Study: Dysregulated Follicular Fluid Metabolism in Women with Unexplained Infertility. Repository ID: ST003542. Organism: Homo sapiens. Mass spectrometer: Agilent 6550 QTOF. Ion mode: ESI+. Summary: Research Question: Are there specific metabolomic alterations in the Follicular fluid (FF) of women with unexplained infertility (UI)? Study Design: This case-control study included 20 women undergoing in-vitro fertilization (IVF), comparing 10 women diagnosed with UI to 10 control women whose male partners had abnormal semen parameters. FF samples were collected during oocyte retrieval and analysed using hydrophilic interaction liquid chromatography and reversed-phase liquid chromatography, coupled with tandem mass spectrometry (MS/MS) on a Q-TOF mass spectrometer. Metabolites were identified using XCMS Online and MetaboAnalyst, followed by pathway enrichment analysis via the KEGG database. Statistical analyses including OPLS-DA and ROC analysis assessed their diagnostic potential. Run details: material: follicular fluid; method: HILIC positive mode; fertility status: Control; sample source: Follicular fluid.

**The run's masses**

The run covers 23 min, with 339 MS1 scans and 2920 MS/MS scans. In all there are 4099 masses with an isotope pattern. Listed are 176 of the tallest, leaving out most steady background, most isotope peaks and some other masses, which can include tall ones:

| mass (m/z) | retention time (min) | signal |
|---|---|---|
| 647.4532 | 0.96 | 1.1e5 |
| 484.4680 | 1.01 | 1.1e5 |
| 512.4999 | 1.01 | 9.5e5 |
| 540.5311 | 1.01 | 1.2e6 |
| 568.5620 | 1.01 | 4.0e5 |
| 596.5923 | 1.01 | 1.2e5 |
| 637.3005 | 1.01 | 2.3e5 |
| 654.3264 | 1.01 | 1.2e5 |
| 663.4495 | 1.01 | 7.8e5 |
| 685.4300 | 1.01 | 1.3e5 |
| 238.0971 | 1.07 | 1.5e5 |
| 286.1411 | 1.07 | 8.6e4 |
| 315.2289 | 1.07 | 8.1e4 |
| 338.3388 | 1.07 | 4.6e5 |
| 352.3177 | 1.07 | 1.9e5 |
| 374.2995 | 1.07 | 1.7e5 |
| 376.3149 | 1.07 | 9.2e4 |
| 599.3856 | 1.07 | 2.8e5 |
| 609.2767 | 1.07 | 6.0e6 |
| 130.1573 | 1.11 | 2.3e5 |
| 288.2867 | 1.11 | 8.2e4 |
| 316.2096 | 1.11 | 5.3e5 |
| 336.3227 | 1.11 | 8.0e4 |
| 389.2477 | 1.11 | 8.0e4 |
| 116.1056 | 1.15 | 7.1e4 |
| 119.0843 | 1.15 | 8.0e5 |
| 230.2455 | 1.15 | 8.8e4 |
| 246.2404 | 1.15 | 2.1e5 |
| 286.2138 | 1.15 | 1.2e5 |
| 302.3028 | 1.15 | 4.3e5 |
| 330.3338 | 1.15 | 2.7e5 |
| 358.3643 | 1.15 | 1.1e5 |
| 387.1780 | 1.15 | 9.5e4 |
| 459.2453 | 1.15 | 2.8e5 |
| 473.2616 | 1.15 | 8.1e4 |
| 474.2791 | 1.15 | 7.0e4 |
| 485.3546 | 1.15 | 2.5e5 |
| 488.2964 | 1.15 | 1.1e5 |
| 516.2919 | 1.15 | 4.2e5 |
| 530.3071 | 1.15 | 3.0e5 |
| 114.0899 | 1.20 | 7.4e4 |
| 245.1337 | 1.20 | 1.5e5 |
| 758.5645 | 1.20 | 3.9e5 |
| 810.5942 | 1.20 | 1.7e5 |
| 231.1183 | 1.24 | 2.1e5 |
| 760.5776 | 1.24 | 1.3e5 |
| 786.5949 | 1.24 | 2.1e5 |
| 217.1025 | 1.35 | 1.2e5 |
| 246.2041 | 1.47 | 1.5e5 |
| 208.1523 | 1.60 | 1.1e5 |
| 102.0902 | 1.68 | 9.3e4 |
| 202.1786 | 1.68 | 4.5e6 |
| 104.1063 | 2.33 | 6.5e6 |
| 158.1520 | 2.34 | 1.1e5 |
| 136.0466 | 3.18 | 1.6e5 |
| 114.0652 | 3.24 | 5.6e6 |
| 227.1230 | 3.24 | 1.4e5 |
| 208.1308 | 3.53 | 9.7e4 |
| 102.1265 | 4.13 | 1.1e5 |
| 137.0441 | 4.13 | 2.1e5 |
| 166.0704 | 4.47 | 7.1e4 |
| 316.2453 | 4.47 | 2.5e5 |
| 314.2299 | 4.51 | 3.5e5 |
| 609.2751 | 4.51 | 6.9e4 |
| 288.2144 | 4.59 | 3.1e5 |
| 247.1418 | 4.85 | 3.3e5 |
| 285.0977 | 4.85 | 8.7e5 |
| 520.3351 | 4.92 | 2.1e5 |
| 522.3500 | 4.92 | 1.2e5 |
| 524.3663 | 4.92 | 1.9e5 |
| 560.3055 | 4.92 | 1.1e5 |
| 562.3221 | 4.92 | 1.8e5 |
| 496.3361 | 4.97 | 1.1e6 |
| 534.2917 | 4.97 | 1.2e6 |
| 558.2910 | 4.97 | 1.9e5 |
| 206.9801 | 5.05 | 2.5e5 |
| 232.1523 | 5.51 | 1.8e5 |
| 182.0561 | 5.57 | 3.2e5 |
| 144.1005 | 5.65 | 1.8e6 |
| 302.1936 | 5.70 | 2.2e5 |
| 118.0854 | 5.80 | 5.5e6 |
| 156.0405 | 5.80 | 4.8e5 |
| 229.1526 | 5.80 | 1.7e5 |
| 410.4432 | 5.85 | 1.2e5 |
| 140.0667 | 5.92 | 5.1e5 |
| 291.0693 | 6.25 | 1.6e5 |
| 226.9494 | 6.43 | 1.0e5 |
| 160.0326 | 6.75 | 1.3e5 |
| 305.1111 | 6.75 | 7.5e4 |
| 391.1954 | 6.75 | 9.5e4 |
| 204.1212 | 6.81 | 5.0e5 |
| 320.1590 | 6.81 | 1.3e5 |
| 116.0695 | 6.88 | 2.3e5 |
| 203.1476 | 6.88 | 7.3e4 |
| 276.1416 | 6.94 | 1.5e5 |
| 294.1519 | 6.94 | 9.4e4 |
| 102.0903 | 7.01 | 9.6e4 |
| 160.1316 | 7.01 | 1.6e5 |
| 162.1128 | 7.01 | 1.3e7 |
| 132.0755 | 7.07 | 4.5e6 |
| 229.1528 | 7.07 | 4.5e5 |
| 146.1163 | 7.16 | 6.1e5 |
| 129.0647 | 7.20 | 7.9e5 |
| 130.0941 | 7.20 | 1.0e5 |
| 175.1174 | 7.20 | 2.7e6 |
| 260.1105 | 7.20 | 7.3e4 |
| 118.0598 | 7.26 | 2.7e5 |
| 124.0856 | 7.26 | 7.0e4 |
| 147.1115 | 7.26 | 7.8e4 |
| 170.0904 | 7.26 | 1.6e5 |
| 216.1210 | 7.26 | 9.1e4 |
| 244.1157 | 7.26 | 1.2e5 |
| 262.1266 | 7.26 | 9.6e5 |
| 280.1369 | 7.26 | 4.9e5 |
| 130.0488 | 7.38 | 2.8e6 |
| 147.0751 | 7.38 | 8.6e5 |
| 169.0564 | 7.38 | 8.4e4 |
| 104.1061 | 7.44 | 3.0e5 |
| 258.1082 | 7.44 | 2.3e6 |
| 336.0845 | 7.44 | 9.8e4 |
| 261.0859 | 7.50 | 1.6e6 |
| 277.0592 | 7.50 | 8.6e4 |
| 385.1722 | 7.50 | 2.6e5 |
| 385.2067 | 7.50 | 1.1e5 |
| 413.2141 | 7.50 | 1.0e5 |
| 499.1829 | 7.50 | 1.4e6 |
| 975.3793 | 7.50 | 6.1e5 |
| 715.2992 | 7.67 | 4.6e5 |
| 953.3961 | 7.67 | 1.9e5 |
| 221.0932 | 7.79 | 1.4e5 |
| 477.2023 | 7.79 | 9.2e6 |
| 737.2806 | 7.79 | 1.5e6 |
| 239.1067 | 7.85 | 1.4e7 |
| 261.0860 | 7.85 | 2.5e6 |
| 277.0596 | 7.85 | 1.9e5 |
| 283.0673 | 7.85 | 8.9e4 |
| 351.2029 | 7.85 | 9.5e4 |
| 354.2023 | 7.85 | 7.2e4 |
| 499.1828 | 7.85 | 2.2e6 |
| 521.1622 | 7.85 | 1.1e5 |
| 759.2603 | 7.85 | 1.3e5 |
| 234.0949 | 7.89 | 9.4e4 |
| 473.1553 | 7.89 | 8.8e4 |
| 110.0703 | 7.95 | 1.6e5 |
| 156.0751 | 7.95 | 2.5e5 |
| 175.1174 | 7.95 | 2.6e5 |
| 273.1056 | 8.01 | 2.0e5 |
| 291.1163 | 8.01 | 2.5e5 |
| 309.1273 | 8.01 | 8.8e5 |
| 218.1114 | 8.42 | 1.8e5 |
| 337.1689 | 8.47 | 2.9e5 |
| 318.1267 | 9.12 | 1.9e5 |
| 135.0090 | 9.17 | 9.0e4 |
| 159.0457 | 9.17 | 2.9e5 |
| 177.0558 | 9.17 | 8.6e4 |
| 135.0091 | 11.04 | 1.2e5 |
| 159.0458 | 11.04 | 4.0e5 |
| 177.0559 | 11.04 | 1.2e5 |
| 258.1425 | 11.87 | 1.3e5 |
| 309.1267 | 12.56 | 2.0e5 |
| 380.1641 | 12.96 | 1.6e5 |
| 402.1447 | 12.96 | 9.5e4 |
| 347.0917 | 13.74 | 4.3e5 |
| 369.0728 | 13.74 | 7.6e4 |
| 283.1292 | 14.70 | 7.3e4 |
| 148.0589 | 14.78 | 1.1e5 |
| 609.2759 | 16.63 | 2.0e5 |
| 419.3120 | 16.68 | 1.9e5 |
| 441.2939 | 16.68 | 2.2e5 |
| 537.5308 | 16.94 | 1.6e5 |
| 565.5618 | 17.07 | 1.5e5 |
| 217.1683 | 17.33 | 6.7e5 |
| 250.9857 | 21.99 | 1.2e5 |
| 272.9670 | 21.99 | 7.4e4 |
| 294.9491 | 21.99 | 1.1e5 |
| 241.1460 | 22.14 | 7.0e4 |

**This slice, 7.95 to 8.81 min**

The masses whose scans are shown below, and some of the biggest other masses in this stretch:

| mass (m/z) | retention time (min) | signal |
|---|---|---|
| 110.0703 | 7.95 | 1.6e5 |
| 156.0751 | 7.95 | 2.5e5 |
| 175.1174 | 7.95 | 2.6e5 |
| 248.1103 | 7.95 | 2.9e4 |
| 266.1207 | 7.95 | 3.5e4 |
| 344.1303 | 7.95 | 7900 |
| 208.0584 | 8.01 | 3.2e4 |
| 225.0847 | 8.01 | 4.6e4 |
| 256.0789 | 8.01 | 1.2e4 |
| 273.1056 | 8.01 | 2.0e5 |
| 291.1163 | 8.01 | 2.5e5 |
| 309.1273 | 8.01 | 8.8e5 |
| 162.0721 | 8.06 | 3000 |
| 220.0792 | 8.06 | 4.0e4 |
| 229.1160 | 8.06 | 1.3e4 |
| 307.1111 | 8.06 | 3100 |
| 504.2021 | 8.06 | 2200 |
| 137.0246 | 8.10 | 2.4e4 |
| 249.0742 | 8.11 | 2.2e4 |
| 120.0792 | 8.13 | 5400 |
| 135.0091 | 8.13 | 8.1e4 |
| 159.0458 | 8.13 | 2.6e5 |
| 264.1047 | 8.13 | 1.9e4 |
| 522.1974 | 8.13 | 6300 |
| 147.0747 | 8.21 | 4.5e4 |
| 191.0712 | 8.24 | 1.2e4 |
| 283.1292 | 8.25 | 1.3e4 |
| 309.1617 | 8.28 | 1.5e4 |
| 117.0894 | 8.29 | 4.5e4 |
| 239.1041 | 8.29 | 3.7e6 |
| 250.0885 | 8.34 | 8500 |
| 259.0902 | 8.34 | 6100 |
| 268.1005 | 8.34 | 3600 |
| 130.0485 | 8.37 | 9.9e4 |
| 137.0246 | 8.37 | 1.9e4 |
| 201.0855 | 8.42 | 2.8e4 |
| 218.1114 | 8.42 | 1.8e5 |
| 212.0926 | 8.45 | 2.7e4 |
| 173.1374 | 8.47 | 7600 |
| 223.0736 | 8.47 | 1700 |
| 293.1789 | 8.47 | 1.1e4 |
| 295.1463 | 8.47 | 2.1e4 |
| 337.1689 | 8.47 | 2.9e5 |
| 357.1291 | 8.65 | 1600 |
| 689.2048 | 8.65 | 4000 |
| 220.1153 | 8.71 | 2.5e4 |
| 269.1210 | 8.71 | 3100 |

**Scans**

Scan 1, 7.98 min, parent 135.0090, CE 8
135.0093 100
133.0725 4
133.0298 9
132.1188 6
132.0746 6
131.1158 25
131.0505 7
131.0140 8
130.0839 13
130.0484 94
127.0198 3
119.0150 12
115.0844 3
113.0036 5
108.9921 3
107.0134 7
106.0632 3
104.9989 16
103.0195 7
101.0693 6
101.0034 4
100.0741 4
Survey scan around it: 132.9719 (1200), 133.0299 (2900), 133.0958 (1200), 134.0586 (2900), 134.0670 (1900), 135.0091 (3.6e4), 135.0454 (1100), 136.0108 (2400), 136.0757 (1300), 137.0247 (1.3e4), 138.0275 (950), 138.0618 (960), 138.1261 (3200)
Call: Neutral losses: CH2O to 104.9989. No formula scored well. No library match.

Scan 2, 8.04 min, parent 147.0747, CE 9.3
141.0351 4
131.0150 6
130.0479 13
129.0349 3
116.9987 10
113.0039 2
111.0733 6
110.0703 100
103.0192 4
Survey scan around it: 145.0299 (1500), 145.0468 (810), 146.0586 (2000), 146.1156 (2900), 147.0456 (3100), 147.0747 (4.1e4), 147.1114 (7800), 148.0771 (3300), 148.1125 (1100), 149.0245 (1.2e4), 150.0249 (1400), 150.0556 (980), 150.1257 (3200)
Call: Neutral losses: NH3 to 130.0479. Ion formula C5H11N2O3+; adduct and structure open. This scan alone may not settle the call. Some main peaks are unassigned, so the spectrum may be mixed.

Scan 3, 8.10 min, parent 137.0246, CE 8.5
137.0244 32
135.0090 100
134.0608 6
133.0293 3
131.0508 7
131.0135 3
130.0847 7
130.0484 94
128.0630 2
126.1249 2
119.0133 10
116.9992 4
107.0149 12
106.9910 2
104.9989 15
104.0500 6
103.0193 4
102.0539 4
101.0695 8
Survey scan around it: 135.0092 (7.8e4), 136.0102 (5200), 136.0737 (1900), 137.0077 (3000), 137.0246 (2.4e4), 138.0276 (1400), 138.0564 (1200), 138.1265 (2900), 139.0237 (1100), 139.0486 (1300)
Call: Neutral losses: H2O to 119.0133, CH2O to 107.0149, CH4O to 104.9989. No formula scored well. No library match.

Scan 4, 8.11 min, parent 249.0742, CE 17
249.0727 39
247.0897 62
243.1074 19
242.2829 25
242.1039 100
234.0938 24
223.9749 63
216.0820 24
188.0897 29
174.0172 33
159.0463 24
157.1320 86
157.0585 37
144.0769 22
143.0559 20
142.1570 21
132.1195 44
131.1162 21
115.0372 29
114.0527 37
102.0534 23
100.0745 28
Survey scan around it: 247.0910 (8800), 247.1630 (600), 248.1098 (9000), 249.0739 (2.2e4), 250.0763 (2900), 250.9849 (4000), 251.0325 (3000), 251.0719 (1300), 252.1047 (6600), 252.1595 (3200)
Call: Low-mass fragments fit 115.0372 C5H7O3+, 102.0534 C4H8NO2+. No formula scored well. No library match.

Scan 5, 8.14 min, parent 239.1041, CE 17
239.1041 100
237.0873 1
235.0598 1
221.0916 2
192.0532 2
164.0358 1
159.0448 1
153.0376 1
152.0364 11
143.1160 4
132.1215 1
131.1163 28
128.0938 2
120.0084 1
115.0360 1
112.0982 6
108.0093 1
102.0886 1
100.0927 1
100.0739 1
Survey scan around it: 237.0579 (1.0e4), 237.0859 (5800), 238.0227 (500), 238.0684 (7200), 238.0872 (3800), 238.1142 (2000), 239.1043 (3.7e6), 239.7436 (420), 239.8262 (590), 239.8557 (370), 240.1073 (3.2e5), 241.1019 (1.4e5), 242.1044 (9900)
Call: Fragments: 164.0358 C5H10NO3S+, 152.0364 C4H10NO3S+, 143.1160 C7H15N2O+, 131.1163 C6H15N2O+. Tentative: 4-(2-Hydroxyethyl)-1-piperazineethanesulfonic acid (C8H18N2O4S, [M+H]+), O=S(=O)([O-])CCN1CC[NH+](CCO)CC1, or a close isomer. (Organoheterocyclic compounds > Diazinanes)

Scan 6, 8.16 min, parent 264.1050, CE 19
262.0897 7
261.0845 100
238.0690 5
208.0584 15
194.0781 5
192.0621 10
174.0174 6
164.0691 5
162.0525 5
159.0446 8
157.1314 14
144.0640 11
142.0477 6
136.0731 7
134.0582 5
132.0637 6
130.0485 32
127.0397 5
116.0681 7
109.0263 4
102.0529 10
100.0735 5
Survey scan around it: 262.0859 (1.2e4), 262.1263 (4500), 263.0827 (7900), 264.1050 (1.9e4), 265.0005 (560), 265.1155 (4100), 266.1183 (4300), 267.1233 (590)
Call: Low-mass fragments fit 144.0640 C6H10NO3+, 132.0637 C5H10NO3+, 130.0485 C5H8NO3+. No formula scored well. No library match.

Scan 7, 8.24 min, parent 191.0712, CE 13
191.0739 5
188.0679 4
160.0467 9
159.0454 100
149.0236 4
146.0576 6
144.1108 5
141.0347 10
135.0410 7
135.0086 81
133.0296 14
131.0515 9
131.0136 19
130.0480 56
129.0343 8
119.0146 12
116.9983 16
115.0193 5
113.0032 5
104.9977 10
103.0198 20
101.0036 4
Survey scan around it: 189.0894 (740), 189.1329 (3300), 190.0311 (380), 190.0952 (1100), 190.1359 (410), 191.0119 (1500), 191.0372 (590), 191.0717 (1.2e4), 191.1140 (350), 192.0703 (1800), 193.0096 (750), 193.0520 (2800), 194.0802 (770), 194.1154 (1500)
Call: Likely iron adduct ion: FeC7H19O2+.

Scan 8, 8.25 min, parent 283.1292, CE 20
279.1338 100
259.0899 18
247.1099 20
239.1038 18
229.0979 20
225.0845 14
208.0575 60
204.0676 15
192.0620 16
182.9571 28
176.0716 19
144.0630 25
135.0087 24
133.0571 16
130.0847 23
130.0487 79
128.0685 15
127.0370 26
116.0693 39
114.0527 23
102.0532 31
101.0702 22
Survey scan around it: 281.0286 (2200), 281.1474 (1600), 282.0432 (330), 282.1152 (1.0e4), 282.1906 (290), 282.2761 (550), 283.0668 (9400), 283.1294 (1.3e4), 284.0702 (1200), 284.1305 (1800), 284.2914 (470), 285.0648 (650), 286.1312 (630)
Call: Neutral losses: 3 H2O to 229.0979. Best ion formula, uncertain: C10H23N2O5S+. This scan alone may not settle the call.

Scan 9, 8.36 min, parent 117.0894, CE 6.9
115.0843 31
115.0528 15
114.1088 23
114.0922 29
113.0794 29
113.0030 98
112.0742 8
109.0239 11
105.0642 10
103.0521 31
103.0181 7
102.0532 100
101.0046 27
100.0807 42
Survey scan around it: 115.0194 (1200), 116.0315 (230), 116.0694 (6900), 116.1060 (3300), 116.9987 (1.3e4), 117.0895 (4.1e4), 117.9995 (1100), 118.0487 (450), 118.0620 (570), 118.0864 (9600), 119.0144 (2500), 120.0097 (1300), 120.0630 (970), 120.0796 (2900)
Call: Best ion formula, uncertain: C6H13O2+. Possibly formed in the source.

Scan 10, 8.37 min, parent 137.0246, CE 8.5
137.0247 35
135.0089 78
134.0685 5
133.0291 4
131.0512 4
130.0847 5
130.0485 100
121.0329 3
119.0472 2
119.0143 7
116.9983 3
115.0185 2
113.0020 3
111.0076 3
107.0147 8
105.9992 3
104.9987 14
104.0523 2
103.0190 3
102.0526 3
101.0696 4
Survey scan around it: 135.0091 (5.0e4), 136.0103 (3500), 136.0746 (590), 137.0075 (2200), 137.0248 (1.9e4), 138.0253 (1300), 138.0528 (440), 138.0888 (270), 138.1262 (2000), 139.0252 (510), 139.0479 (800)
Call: Neutral losses: CH4O to 104.9987. No formula scored well. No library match.

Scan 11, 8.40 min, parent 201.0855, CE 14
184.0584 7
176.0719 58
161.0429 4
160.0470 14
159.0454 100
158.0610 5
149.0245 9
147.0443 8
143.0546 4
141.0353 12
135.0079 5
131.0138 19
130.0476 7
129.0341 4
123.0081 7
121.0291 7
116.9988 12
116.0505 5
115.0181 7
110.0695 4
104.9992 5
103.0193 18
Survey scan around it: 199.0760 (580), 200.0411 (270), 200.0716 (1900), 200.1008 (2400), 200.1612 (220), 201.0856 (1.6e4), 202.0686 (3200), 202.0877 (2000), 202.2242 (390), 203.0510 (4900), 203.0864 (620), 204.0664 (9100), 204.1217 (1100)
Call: Ion formula C8H13N2O4+; adduct and structure open. This ion alone may not settle the call. Some main peaks are unassigned, so the spectrum may be mixed.

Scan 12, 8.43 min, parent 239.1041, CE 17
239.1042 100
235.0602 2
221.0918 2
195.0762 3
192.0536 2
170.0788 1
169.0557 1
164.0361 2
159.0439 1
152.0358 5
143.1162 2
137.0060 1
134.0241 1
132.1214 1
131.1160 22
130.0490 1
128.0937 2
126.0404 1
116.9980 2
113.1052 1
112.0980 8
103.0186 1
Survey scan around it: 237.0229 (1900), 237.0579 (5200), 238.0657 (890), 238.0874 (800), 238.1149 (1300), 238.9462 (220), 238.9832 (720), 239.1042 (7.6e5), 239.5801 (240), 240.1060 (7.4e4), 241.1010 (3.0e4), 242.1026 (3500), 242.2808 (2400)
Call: Fragments: 164.0361 C5H10NO3S+, 152.0358 C4H10NO3S+, 143.1162 C7H15N2O+, 131.1160 C6H15N2O+. [M+H]+ of C8H18N2O4S; probably 4-(2-Hydroxyethyl)-1-piperazineethanesulfonic acid, O=S(=O)(O)CCN1CCN(CCO)CC1 or a near isomer. Likely class: Diazinanes.
Ranked candidates for C8H18N2O4S [M+H]+: 4-(2-Hydroxyethyl)-1-piperazineethanesulfonic acid, O=S(=O)(O)CCN1CCN(CCO)CC1 40%; something else 60%

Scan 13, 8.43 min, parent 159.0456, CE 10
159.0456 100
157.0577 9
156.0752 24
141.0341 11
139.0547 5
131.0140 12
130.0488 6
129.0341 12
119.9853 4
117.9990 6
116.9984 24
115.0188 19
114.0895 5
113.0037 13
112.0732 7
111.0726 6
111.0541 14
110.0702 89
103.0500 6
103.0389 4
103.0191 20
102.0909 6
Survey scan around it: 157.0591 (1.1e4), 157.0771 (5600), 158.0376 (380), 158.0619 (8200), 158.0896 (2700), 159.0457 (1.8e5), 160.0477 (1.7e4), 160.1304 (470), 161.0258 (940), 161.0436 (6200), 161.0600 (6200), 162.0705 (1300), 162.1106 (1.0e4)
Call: Neutral losses: C2H4 to 131.0140, CH2O to 129.0341, C3H6 to 116.9984, C2H6O to 113.0037. Low-mass fragments fit 111.0541 C5H7N2O+, 110.0702 C5H8N3+. Commonly read as 110.0702 (histidine immonium), though other structures fit. No formula scored well. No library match.

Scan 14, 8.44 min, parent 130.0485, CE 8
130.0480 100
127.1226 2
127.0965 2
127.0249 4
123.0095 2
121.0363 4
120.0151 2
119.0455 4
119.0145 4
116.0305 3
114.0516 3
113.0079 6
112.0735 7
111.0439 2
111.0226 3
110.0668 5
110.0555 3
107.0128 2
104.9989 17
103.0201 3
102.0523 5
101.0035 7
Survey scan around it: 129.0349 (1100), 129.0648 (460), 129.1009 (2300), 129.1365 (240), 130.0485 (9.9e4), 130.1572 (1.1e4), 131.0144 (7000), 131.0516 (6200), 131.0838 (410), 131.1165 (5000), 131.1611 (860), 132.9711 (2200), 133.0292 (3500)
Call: Ion formula C5H8NO3+; adduct and structure open. This scan alone may not settle the call.

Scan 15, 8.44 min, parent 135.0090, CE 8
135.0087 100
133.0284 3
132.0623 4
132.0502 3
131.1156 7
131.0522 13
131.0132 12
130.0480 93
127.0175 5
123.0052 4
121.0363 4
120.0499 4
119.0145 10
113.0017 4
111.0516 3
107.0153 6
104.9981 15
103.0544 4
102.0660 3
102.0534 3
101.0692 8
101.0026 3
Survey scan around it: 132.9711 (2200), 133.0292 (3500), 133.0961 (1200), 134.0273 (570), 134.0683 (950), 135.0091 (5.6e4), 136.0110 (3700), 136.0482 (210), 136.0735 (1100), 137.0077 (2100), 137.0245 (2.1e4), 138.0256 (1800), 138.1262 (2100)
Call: Neutral losses: CH2O to 104.9981. No formula scored well. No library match.

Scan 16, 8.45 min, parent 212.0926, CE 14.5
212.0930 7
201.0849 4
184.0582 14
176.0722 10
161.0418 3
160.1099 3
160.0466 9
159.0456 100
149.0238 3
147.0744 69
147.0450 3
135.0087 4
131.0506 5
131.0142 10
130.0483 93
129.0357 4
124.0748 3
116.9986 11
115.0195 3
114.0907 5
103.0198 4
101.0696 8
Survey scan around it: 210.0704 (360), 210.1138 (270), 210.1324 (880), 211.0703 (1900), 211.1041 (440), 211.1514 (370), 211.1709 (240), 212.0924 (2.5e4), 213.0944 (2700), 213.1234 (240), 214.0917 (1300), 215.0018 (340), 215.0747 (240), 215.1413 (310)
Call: Neutral losses: 2 H2O to 176.0722. Low-mass fragments fit 114.0907 C6H12NO+. No formula scored well. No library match.

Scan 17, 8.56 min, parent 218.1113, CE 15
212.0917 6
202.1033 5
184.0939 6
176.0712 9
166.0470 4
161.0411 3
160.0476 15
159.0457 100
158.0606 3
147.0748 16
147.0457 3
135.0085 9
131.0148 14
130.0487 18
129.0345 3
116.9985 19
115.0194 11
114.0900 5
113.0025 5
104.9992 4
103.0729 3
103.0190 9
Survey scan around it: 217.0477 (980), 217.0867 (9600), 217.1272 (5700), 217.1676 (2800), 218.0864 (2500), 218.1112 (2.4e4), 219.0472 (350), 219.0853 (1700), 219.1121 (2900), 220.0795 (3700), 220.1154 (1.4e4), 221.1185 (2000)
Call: Ion formula C8H16N3O4+; adduct and structure open. This scan alone may not settle the call. Some main peaks are unassigned, so the spectrum may be mixed.

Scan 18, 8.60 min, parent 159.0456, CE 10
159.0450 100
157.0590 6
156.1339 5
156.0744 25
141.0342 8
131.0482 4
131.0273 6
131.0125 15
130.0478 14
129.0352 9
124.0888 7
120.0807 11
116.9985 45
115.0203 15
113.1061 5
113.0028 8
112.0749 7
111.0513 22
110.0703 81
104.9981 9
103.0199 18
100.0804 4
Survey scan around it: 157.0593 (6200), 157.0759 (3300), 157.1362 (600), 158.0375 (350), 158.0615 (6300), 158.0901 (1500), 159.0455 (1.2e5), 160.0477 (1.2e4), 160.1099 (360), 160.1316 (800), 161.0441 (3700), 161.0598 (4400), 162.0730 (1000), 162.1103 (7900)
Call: Neutral losses: CH2O to 129.0352, C3H6 to 116.9985. No formula scored well. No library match.

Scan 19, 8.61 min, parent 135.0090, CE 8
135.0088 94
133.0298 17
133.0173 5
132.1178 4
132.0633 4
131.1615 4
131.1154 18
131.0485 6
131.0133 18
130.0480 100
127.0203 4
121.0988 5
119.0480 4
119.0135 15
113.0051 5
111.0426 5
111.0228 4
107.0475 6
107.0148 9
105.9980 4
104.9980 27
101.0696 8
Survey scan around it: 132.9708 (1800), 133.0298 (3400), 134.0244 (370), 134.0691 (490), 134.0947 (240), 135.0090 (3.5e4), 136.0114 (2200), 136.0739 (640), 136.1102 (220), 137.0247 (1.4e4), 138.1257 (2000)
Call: Neutral losses: CH2O to 104.9980. No formula scored well. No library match.

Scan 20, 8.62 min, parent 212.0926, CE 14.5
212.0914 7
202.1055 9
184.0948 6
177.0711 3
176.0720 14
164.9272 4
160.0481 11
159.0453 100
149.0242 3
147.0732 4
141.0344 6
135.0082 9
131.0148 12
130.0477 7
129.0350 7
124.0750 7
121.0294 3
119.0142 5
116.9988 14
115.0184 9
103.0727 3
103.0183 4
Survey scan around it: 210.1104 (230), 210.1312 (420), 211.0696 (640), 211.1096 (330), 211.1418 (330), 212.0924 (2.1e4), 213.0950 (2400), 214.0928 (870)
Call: Neutral losses: 2 H2O to 176.0720. Low-mass fragments fit 124.0750 C7H10NO+. Tentative formulas, best first: C7H18NO4S+, score 0.38. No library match.

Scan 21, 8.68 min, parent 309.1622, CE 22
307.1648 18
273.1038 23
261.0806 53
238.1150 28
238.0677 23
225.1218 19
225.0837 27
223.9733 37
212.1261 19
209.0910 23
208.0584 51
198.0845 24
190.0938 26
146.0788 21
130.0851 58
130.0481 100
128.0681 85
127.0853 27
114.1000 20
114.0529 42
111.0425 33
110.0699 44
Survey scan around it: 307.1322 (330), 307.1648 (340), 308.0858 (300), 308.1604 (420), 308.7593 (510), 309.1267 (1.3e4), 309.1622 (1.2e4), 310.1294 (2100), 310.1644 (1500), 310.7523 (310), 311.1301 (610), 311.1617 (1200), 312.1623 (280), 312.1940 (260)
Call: Low-mass fragments fit 130.0481 C5H8NO3+, 110.0699 C5H8N3+. Commonly read as 110.0699 (histidine immonium), though other structures fit. No formula scored well. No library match. The spectrum may be mixed.

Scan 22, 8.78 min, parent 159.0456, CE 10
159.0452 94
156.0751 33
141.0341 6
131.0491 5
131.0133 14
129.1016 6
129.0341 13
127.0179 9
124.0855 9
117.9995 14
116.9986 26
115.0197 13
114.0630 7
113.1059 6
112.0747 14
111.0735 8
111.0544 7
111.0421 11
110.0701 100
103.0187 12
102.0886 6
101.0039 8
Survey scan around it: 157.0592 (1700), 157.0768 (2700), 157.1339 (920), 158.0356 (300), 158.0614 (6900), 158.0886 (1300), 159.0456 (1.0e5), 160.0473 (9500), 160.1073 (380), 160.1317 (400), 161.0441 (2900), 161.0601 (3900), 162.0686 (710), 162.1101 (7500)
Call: Neutral losses: C2H4 to 131.0133, CH2O to 129.0341, C3H6 to 116.9986, CH4S to 111.0421. Low-mass fragments fit 111.0544 C5H7N2O+, 110.0701 C5H8N3+. Commonly read as 110.0701 (histidine immonium), though other structures fit. No formula scored well. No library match.

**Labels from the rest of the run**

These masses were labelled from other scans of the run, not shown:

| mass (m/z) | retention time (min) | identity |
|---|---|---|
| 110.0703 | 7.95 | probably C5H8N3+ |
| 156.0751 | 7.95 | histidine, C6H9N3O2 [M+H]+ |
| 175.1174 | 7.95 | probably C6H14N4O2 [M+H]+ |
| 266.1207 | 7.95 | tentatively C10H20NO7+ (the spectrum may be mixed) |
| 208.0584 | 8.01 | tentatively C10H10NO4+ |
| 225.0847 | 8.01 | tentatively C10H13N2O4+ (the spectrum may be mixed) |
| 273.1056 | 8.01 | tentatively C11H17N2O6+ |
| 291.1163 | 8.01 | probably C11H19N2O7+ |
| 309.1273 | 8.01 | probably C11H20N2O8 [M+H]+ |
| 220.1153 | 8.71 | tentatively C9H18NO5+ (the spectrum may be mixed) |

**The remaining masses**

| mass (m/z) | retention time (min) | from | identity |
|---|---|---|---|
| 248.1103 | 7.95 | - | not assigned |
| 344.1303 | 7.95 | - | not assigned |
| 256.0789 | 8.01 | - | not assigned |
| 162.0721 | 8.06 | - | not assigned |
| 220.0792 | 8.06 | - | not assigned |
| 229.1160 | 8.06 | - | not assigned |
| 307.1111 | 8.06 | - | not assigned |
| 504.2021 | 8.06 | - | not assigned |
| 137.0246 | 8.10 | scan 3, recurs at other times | not assigned (perhaps background, or a peak's tail) |
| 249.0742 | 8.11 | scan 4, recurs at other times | not assigned (perhaps background, or a peak's tail) |
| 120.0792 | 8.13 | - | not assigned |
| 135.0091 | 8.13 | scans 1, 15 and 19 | not assigned |
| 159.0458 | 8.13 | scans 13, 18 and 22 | not assigned |
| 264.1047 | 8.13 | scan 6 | not assigned |
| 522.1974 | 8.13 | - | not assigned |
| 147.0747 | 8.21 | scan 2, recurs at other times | probably C5H11N2O3+ (the spectrum may be mixed) (perhaps background, or a peak's tail) |
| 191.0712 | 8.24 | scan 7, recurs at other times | probably an iron adduct ion (perhaps background, or a peak's tail) |
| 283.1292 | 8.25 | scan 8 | tentatively C10H23N2O5S+ |
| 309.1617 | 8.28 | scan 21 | not assigned |
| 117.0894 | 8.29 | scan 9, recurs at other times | tentatively C6H13O2+ (perhaps background, or a peak's tail) |
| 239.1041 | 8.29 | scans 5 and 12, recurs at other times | likely 4-(2-Hydroxyethyl)-1-piperazineethanesulfonic acid or an isomer, C8H18N2O4S [M+H]+, usually a lab contaminant (perhaps background, or a peak's tail) |
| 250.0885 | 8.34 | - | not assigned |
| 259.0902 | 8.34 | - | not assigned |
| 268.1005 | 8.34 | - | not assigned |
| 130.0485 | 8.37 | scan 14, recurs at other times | probably C5H8NO3+ (perhaps background, or a peak's tail) |
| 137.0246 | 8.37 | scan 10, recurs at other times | not assigned (perhaps background, or a peak's tail) |
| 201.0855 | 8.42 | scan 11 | probably C8H13N2O4+ (the spectrum may be mixed) |
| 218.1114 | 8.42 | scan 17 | probably C8H16N3O4+ (the spectrum may be mixed) |
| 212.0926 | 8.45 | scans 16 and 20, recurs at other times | not assigned (perhaps background, or a peak's tail) |
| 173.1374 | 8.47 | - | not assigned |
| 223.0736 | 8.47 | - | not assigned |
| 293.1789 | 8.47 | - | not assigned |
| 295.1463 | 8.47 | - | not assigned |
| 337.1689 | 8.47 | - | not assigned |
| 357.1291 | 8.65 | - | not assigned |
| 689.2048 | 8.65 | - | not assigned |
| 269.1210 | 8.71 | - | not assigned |